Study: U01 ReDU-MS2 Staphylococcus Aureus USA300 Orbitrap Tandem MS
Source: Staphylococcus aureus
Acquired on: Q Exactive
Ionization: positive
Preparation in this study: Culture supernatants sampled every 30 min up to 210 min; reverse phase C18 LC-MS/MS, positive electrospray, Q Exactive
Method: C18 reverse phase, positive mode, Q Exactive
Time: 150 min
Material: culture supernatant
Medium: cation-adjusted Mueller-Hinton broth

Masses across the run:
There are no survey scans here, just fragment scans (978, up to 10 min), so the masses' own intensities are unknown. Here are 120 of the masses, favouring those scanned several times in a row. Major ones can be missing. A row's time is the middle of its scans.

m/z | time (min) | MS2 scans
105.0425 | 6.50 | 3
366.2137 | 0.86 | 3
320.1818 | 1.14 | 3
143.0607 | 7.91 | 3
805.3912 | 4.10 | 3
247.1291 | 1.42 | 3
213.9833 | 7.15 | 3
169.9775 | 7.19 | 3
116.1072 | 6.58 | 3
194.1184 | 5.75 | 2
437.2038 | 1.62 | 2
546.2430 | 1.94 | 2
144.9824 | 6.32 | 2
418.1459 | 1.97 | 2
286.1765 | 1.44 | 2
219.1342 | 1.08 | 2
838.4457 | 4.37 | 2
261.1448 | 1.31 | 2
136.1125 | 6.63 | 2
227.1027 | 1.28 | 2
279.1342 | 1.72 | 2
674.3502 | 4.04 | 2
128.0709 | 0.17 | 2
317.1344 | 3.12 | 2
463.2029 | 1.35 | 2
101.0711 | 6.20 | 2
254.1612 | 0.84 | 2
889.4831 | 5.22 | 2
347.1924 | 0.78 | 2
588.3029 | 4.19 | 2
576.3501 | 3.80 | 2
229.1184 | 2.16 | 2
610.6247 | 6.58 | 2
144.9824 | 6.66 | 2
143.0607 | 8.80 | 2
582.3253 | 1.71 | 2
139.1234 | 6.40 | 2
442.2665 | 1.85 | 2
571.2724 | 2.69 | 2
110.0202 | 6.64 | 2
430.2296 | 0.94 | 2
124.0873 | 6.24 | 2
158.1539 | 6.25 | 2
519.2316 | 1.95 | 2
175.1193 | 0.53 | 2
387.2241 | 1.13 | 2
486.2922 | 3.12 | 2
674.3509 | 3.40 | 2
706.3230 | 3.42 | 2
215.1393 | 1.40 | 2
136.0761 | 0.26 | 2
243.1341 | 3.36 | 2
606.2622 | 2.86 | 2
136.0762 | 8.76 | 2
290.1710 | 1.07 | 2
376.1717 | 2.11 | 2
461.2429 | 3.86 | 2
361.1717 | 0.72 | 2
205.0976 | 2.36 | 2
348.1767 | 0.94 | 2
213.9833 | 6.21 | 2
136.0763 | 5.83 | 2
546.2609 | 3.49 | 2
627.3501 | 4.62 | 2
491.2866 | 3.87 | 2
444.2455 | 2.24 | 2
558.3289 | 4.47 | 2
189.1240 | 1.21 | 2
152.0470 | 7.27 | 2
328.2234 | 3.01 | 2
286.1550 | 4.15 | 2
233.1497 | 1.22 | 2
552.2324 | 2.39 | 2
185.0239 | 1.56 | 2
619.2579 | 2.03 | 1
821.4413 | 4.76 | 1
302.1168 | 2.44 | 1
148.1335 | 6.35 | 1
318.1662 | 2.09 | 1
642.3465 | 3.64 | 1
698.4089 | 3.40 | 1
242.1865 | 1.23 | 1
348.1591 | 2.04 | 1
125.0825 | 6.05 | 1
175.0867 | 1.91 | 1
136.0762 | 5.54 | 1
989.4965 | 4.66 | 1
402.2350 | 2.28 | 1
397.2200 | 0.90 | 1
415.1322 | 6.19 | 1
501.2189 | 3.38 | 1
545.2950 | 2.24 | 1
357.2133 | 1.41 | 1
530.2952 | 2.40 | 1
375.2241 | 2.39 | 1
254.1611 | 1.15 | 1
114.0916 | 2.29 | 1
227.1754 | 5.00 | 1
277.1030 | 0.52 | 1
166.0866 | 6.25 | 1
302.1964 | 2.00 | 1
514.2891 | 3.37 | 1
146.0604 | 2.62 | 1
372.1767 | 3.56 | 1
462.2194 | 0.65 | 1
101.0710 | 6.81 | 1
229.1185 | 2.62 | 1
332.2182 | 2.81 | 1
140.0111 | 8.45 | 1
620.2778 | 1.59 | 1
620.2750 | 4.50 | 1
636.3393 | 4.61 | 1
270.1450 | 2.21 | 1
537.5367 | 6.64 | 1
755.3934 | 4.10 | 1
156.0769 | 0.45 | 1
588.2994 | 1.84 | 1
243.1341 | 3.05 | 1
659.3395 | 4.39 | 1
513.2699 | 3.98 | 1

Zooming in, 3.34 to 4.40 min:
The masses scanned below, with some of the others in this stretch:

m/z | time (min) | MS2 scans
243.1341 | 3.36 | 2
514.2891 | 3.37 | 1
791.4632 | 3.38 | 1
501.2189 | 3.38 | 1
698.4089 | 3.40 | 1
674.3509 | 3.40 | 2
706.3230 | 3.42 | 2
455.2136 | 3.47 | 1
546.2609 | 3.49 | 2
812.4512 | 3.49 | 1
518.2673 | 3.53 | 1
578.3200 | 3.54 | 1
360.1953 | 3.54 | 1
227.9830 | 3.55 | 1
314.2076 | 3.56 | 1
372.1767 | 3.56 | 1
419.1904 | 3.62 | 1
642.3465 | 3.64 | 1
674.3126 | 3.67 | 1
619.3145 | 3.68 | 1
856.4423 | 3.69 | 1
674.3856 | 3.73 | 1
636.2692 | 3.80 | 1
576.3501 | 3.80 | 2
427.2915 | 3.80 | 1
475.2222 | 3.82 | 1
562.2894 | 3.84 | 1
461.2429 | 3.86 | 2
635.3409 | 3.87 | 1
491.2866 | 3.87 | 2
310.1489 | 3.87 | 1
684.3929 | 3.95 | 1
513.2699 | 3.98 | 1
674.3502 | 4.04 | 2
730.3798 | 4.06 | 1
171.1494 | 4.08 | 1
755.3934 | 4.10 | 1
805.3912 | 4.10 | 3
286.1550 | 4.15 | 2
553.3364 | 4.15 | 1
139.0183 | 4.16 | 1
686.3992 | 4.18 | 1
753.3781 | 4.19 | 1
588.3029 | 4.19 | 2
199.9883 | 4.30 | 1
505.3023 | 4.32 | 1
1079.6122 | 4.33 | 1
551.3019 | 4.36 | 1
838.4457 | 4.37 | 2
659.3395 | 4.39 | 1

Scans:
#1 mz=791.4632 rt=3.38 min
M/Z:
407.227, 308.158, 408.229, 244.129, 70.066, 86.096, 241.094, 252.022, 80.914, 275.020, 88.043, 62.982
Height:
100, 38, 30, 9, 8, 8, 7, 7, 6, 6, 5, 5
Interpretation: Best ion formula, uncertain: C36H64N8NaO10+. This ion alone may not settle the call.
Peak formulas, by exact mass:
70.066 C4H8N+
86.096 C5H12N+

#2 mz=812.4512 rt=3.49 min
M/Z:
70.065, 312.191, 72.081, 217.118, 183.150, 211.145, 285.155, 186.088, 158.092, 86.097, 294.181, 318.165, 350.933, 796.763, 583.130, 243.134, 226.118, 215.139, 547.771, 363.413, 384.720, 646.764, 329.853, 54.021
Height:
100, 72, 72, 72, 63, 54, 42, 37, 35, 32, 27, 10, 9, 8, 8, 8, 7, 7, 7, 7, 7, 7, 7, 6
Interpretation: Best ion formula, uncertain: C36H62N9O12+.
Peak formulas, by exact mass:
70.065 C4H8N+
72.081 C4H10N+
86.097 C5H12N+
158.092 C6H12N3O2+
183.150 C10H19N2O+
186.088 C7H12N3O3+
211.145 C11H19N2O2+
215.139 C10H19N2O3+
217.118 C9H17N2O4+
243.134 C11H19N2O4+
294.181 C15H24N3O3+
312.191 C11H22N9O2+

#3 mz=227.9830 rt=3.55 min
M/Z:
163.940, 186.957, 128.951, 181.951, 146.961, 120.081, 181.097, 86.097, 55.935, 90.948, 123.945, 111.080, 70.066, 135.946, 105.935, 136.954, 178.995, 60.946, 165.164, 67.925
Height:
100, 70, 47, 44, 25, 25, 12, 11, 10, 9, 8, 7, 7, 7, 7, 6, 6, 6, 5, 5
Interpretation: Reads as inorganic or metal-containing ion.

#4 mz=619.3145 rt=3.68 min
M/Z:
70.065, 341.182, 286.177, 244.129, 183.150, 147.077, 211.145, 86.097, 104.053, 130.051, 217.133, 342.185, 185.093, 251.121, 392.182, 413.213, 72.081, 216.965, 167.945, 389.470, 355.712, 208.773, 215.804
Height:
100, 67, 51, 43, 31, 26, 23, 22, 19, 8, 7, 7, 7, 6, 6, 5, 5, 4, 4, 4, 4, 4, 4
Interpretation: Small ions: 147.077 C5H11N2O3+, 130.051 C5H8NO3+, 86.097 C5H12N+, 72.081 C4H10N+, 70.065 C4H8N+. Formula: undetermined. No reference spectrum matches.

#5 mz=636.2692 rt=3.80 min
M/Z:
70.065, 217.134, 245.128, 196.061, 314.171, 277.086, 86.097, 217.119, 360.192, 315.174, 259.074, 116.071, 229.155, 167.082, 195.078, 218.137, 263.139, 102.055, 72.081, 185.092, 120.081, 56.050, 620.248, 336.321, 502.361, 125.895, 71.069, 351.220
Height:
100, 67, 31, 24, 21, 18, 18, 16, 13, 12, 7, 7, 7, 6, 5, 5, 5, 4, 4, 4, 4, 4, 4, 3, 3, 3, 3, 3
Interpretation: Ion C29H42N5O9S+, likely [M+H]+ of C29H41N5O9S; structure open. Likely class: Polypeptides.
Peak formulas, by exact mass:
70.065 C4H8N+
86.097 C5H12N+
116.071 C5H10NO2+
167.082 C8H11N2O2+
195.078 C9H11N2O3+
196.061 C9H10NO4+
217.119 C9H17N2O4+
217.134 C13H17N2O+
229.155 C11H21N2O3+
245.128 C14H17N2O2+
263.139 C14H19N2O3+
Ranked candidates for C29H41N5O9S [M+H]+:
CS(=O)CCC(NC(=O)C(N)CCC(=O)O)C(=O)N1CCCC1C(=O)NC(Cc1ccccc1)C(=O)N1CCCC1C(=O)O (in silico) (0.15)
something else (0.85)

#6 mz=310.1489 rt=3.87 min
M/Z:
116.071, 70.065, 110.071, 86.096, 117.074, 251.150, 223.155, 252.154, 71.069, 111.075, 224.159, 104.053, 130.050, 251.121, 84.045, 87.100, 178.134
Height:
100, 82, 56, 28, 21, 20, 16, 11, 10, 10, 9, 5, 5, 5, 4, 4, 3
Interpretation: Small ions: 130.050 C5H8NO3+, 116.071 C5H10NO2+, 110.071 C5H8N3+, 86.096 C5H12N+, 70.065 C4H8N+. Formula: undetermined. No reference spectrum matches.

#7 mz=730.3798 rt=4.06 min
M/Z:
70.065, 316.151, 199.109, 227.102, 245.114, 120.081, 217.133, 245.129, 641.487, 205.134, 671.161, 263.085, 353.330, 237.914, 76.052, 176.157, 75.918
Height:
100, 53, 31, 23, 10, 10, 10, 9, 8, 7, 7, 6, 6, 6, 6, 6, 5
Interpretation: Ion C35H52N7O10+, likely [M+H]+ of C35H51N7O10; structure open. Likely class: Carboxylic acids and derivatives. This scan alone may not settle the call.
Peak formulas, by exact mass:
70.065 C4H8N+
120.081 C8H10N+
199.109 C9H15N2O3+
205.134 C12H17N2O+
217.133 C13H17N2O+
227.102 C10H15N2O4+
245.114 C10H17N2O5+
245.129 C14H17N2O2+
263.085 C4H15N4O9+
316.151 C13H22N3O6+
Ranked candidates for C35H51N7O10 [M+H]+:
CC(C)CC(NC(=O)CN)C(=O)NC(C)C(=O)N1CCCC1C(=O)NC(Cc1ccccc1)C(=O)N1CCCC1C(=O)NC(CCC(=O)O)C(=O)O (in silico) (0.12)
something else (0.88)

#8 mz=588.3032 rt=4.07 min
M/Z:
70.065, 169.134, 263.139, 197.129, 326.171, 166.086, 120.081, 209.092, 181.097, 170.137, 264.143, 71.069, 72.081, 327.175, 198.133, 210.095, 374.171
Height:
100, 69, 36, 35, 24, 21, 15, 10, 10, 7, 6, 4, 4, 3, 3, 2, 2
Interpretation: [M+H]+ of C29H41N5O8; a weak lead is CC(C)C(NC(=O)C1CCCN1)C(=O)NC(CCC(=O)O)C(=O)N1CCCC1C(=O)NC(Cc1ccccc1)C(=O)O or something close to it.
Peak formulas, by exact mass:
70.065 C4H8N+
120.081 C8H10N+
166.086 C9H12NO2+
169.134 C9H17N2O+
181.097 C9H13N2O2+
197.129 C10H17N2O2+
209.092 C10H13N2O3+
263.139 C14H19N2O3+
326.171 C15H24N3O5+
Ranked candidates for C29H41N5O8 [M+H]+:
CC(C)C(NC(=O)C1CCCN1)C(=O)NC(CCC(=O)O)C(=O)N1CCCC1C(=O)NC(Cc1ccccc1)C(=O)O (0.39)
CC(C)C(N)C(=O)N1CCCC1C(=O)NC(CCC(=O)O)C(=O)N1CCCC1C(=O)NC(Cc1ccccc1)C(=O)O (in silico) (0.06)
something else (0.55)

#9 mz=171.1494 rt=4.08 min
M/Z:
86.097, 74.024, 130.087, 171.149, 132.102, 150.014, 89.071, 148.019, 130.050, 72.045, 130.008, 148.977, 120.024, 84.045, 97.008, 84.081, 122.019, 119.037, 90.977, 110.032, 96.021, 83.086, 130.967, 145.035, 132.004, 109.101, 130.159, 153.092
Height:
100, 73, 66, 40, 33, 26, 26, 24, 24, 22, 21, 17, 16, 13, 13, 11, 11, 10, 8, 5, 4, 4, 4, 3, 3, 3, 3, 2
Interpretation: Best ion formula, uncertain: C9H19N2O+. May be an in-source fragment. Some main peaks are unassigned, so the spectrum may be mixed.

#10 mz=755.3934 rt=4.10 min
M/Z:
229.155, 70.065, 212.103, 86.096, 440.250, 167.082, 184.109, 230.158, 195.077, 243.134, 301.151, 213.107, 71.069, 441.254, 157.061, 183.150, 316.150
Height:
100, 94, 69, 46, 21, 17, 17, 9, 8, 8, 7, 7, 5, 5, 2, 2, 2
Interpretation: Ion C33H55N8O12+, likely [M+H]+ of C33H54N8O12; structure open.
Peak formulas, by exact mass:
70.065 C4H8N+
86.096 C5H12N+
167.082 C8H11N2O2+
184.109 C8H14N3O2+
195.077 C9H11N2O3+
212.103 C9H14N3O3+
229.155 C11H21N2O3+
243.134 C11H19N2O4+

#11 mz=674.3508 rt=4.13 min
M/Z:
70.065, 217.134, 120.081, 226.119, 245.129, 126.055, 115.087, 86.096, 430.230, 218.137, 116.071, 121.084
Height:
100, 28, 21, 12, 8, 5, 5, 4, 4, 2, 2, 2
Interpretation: [M+H]+ of C32H47N7O9; a weak lead is CC(C)C(NC(=O)C(CO)NC(=O)C(CCC(N)=O)NC(=O)C1CCCN1C(=O)C1CCCN1C(=O)C(N)Cc1ccccc1)C(=O)O or something close to it. Likely class: Polypeptides.
Peak formulas, by exact mass:
70.065 C4H8N+
86.096 C5H12N+
115.087 C5H11N2O+
120.081 C8H10N+
126.055 C6H8NO2+
217.134 C13H17N2O+
226.119 C10H16N3O3+
245.129 C14H17N2O2+
430.230 C18H32N5O7+

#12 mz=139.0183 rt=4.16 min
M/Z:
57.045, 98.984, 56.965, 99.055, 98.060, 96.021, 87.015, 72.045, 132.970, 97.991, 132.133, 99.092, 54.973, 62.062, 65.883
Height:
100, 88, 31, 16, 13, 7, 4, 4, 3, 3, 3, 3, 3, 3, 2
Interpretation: Small ions: 57.045 C2H5N2+. Formula: undetermined. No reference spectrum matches.

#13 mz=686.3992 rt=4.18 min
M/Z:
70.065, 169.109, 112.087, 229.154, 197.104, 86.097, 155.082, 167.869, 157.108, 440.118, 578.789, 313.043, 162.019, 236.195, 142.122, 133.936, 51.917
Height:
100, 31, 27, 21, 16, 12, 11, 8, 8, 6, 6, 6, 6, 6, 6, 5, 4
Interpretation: [M+H]+ of C33H51N9O7; a weak lead is CCC(C)C(NC(=O)C1CCCN1C(=O)C(Cc1ccccc1)NC(=O)C1CCCN1C(=O)CNC(=O)C(N)CCCNC(=N)N)C(=O)O or something close to it. Likely class: Polypeptides.
Peak formulas, by exact mass:
70.065 C4H8N+
86.097 C5H12N+
112.087 C5H10N3+
155.082 C7H11N2O2+
157.108 C6H13N4O+
169.109 C7H13N4O+
197.104 C8H13N4O2+
229.154 C11H21N2O3+

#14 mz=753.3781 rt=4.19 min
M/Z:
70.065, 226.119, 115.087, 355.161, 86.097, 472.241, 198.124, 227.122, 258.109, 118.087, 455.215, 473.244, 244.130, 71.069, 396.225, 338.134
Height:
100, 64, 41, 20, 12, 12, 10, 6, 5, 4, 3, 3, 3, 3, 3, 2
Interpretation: Ion C33H53N8O12+, likely [M+H]+ of C33H52N8O12; structure open. Likely class: Polypeptides.
Peak formulas, by exact mass:
70.065 C4H8N+
86.097 C5H12N+
115.087 C5H11N2O+
118.087 C5H12NO2+
198.124 C9H16N3O2+
226.119 C10H16N3O3+
258.109 C10H16N3O5+
Ranked candidates for C33H52N8O12 [M+H]+:
CC(C)CC(NC(=O)CNC(=O)C1CCC(=O)N1)C(=O)N1CCCC1C(=O)NC(CCC(N)=O)C(=O)NC(CCC(=O)O)C(=O)NC(C(=O)O)C(C)C (in silico) (0.06)
CCC(C)C(NC(=O)CNC(=O)C1CCC(=O)N1)C(=O)N1CCCC1C(=O)NC(CCC(N)=O)C(=O)NC(CCC(=O)O)C(=O)NC(C(=O)O)C(C)C (in silico) (0.04)
something else (0.90)

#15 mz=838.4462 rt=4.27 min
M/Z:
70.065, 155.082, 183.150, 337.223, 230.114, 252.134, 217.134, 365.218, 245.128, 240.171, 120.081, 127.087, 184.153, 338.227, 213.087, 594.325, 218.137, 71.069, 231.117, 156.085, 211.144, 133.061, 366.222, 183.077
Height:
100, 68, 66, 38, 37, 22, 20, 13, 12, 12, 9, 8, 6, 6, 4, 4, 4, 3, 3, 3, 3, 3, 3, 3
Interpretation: [M+H]+ of C41H59N9O10; a weak lead is CCC(C)C(NC(=O)C1CCCN1C(=O)CNC(=O)C1CCCN1C(=O)C(Cc1ccccc1)NC(=O)C1CCCN1)C(=O)N1CCCC1C(=O)NC(CC(N)=O)C(=O)O or something close to it.
Peak formulas, by exact mass:
70.065 C4H8N+
120.081 C8H10N+
127.087 C6H11N2O+
155.082 C7H11N2O2+
183.150 C10H19N2O+
213.087 C9H13N2O4+
217.134 C13H17N2O+
230.114 C9H16N3O4+
240.171 C12H22N3O2+
245.128 C14H17N2O2+
252.134 C12H18N3O3+
Ranked candidates for C41H59N9O10 [M+H]+:
CCC(C)C(NC(=O)C1CCCN1C(=O)CNC(=O)C1CCCN1C(=O)C(Cc1ccccc1)NC(=O)C1CCCN1)C(=O)N1CCCC1C(=O)NC(CC(N)=O)C(=O)O (0.42)
CC(C)CC(NC(=O)C1CCCN1C(=O)CNC(=O)C1CCCN1C(=O)C(Cc1ccccc1)NC(=O)C1CCCN1)C(=O)N1CCCC1C(=O)NC(CC(N)=O)C(=O)O (in silico) (0.03)
something else (0.55)

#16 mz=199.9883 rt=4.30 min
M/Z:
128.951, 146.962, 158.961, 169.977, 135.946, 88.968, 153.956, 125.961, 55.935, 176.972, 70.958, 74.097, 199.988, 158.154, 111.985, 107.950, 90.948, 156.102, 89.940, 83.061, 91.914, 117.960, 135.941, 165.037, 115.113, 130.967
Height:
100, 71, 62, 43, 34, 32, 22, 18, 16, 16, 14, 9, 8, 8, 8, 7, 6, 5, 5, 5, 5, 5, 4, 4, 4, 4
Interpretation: Reads as inorganic or metal-containing ion.

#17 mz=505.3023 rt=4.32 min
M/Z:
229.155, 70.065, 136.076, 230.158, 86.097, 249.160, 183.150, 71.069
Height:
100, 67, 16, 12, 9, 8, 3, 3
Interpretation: [M+H]+ of C26H40N4O6; a weak lead is CCC(C)C(NC(=O)C1CCCN1C(=O)C(NC(=O)C(N)Cc1ccc(O)cc1)C(C)CC)C(=O)O or something close to it.
Peak formulas, by exact mass:
70.065 C4H8N+
86.097 C5H12N+
136.076 C8H10NO+
229.155 C11H21N2O3+
249.160 C14H21N2O2+

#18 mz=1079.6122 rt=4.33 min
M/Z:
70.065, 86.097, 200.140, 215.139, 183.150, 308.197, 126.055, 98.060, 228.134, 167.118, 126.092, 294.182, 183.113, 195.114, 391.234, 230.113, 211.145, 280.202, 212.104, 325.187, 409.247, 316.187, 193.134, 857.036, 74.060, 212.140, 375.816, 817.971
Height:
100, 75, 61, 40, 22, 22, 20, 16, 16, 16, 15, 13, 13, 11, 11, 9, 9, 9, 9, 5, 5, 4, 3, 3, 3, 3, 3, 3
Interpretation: [M+H]+ of C49H82N12O15; a weak lead is CCC(C)C(NC(=O)C(N)CC(N)=O)C(=O)N1CCCC1C(=O)N1CCCC1C(=O)NC(CC(C)C)C(=O)NC(C(=O)NC(CCC(N)=O)C(=O)NC(C(=O)N1CCCC1C(=O)NC(C(=O)O)C(C)C)C(C)O)C(C)O or something close to it.
Peak formulas, by exact mass:
70.065 C4H8N+
86.097 C5H12N+
98.060 C5H8NO+
126.055 C6H8NO2+
126.092 C7H12NO+
167.118 C9H15N2O+
183.113 C9H15N2O2+
183.150 C10H19N2O+
195.114 C10H15N2O2+
200.140 C9H18N3O2+
211.145 C11H19N2O2+
212.104 C9H14N3O3+
215.139 C10H19N2O3+
228.134 C10H18N3O3+
230.113 C9H16N3O4+
280.202 C15H26N3O2+
294.182 C15H24N3O3+
308.197 C16H26N3O3+
316.187 C14H26N3O5+
Ranked candidates for C49H82N12O15 [M+H]+:
CCC(C)C(NC(=O)C(N)CC(N)=O)C(=O)N1CCCC1C(=O)N1CCCC1C(=O)NC(CC(C)C)C(=O)NC(C(=O)NC(CCC(N)=O)C(=O)NC(C(=O)N1CCCC1C(=O)NC(C(=O)O)C(C)C)C(C)O)C(C)O (0.25)
something else (0.75)

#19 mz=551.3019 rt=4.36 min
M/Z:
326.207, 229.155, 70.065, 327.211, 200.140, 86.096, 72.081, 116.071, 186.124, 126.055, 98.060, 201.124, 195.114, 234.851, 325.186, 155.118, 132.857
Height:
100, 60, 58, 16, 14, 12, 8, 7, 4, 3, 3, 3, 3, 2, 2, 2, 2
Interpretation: Small ions: 116.071 C5H10NO2+, 86.096 C5H12N+, 72.081 C4H10N+, 70.065 C4H8N+. Formula: undetermined. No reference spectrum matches.

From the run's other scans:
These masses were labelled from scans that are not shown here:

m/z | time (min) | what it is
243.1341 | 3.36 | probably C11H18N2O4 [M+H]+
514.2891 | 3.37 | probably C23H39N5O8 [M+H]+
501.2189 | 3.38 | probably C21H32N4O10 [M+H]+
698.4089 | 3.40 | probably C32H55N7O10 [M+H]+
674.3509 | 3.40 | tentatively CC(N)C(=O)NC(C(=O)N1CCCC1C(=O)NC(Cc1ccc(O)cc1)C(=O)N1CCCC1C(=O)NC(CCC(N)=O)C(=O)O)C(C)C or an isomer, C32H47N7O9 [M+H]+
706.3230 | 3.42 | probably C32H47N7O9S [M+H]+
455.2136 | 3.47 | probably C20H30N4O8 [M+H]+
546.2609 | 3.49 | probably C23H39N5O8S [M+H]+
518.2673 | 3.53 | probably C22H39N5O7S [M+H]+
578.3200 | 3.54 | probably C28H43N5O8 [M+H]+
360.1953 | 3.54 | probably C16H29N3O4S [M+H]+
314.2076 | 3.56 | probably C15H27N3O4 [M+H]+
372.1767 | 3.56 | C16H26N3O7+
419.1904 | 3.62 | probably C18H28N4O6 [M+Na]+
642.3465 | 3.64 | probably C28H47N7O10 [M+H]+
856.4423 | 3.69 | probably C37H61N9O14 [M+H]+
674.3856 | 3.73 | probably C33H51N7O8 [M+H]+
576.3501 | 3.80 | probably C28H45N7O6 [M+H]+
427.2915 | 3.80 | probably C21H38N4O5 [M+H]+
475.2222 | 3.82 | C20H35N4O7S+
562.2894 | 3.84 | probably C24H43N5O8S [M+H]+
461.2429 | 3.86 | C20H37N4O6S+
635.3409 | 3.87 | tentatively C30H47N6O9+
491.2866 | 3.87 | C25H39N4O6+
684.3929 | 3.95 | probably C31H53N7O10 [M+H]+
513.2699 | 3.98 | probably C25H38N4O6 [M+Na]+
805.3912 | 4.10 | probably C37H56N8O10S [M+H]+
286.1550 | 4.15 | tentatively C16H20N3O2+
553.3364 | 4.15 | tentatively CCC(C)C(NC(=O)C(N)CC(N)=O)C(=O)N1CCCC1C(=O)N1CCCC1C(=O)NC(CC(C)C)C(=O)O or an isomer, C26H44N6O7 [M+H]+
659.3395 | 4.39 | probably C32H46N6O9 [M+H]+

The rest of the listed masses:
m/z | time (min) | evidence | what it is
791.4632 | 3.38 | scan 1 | tentatively C36H64N8NaO10+
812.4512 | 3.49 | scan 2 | tentatively C36H62N9O12+
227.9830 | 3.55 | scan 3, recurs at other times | probably an inorganic or metal-containing ion (perhaps background, or a peak's tail)
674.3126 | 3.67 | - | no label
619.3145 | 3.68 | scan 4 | no label
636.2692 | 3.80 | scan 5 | probably C29H41N5O9S [M+H]+
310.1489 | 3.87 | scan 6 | no label
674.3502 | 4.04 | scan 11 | tentatively CC(C)C(NC(=O)C(CO)NC(=O)C(CCC(N)=O)NC(=O)C1CCCN1C(=O)C1CCCN1C(=O)C(N)Cc1ccccc1)C(=O)O or an isomer, C32H47N7O9 [M+H]+
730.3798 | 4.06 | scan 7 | probably C35H51N7O10 [M+H]+
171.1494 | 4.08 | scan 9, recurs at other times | tentatively C9H19N2O+ (the spectrum may be mixed) (perhaps background, or a peak's tail)
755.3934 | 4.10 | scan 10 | probably C33H54N8O12 [M+H]+
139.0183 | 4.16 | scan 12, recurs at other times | no label (perhaps background, or a peak's tail)
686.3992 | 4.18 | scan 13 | tentatively CCC(C)C(NC(=O)C1CCCN1C(=O)C(Cc1ccccc1)NC(=O)C1CCCN1C(=O)CNC(=O)C(N)CCCNC(=N)N)C(=O)O or an isomer, C33H51N9O7 [M+H]+
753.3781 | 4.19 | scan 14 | probably C33H52N8O12 [M+H]+
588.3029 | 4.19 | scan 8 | tentatively CC(C)C(NC(=O)C1CCCN1)C(=O)NC(CCC(=O)O)C(=O)N1CCCC1C(=O)NC(Cc1ccccc1)C(=O)O or an isomer, C29H41N5O8 [M+H]+
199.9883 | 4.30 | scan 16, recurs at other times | probably an inorganic or metal-containing ion (perhaps background, or a peak's tail)
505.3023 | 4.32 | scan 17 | tentatively CCC(C)C(NC(=O)C1CCCN1C(=O)C(NC(=O)C(N)Cc1ccc(O)cc1)C(C)CC)C(=O)O or an isomer, C26H40N4O6 [M+H]+
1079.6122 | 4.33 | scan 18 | tentatively CCC(C)C(NC(=O)C(N)CC(N)=O)C(=O)N1CCCC1C(=O)N1CCCC1C(=O)NC(CC(C)C)C(=O)NC(C(=O)NC(CCC(N)=O)C(=O)NC(C(=O)N1CCCC1C(=O)NC(C(=O)O)C(C)C)C(C)O)C(C)O or an isomer, C49H82N12O15 [M+H]+
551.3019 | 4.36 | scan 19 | no label
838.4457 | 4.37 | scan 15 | tentatively CCC(C)C(NC(=O)C1CCCN1C(=O)CNC(=O)C1CCCN1C(=O)C(Cc1ccccc1)NC(=O)C1CCCN1)C(=O)N1CCCC1C(=O)NC(CC(N)=O)C(=O)O or an isomer, C41H59N9O10 [M+H]+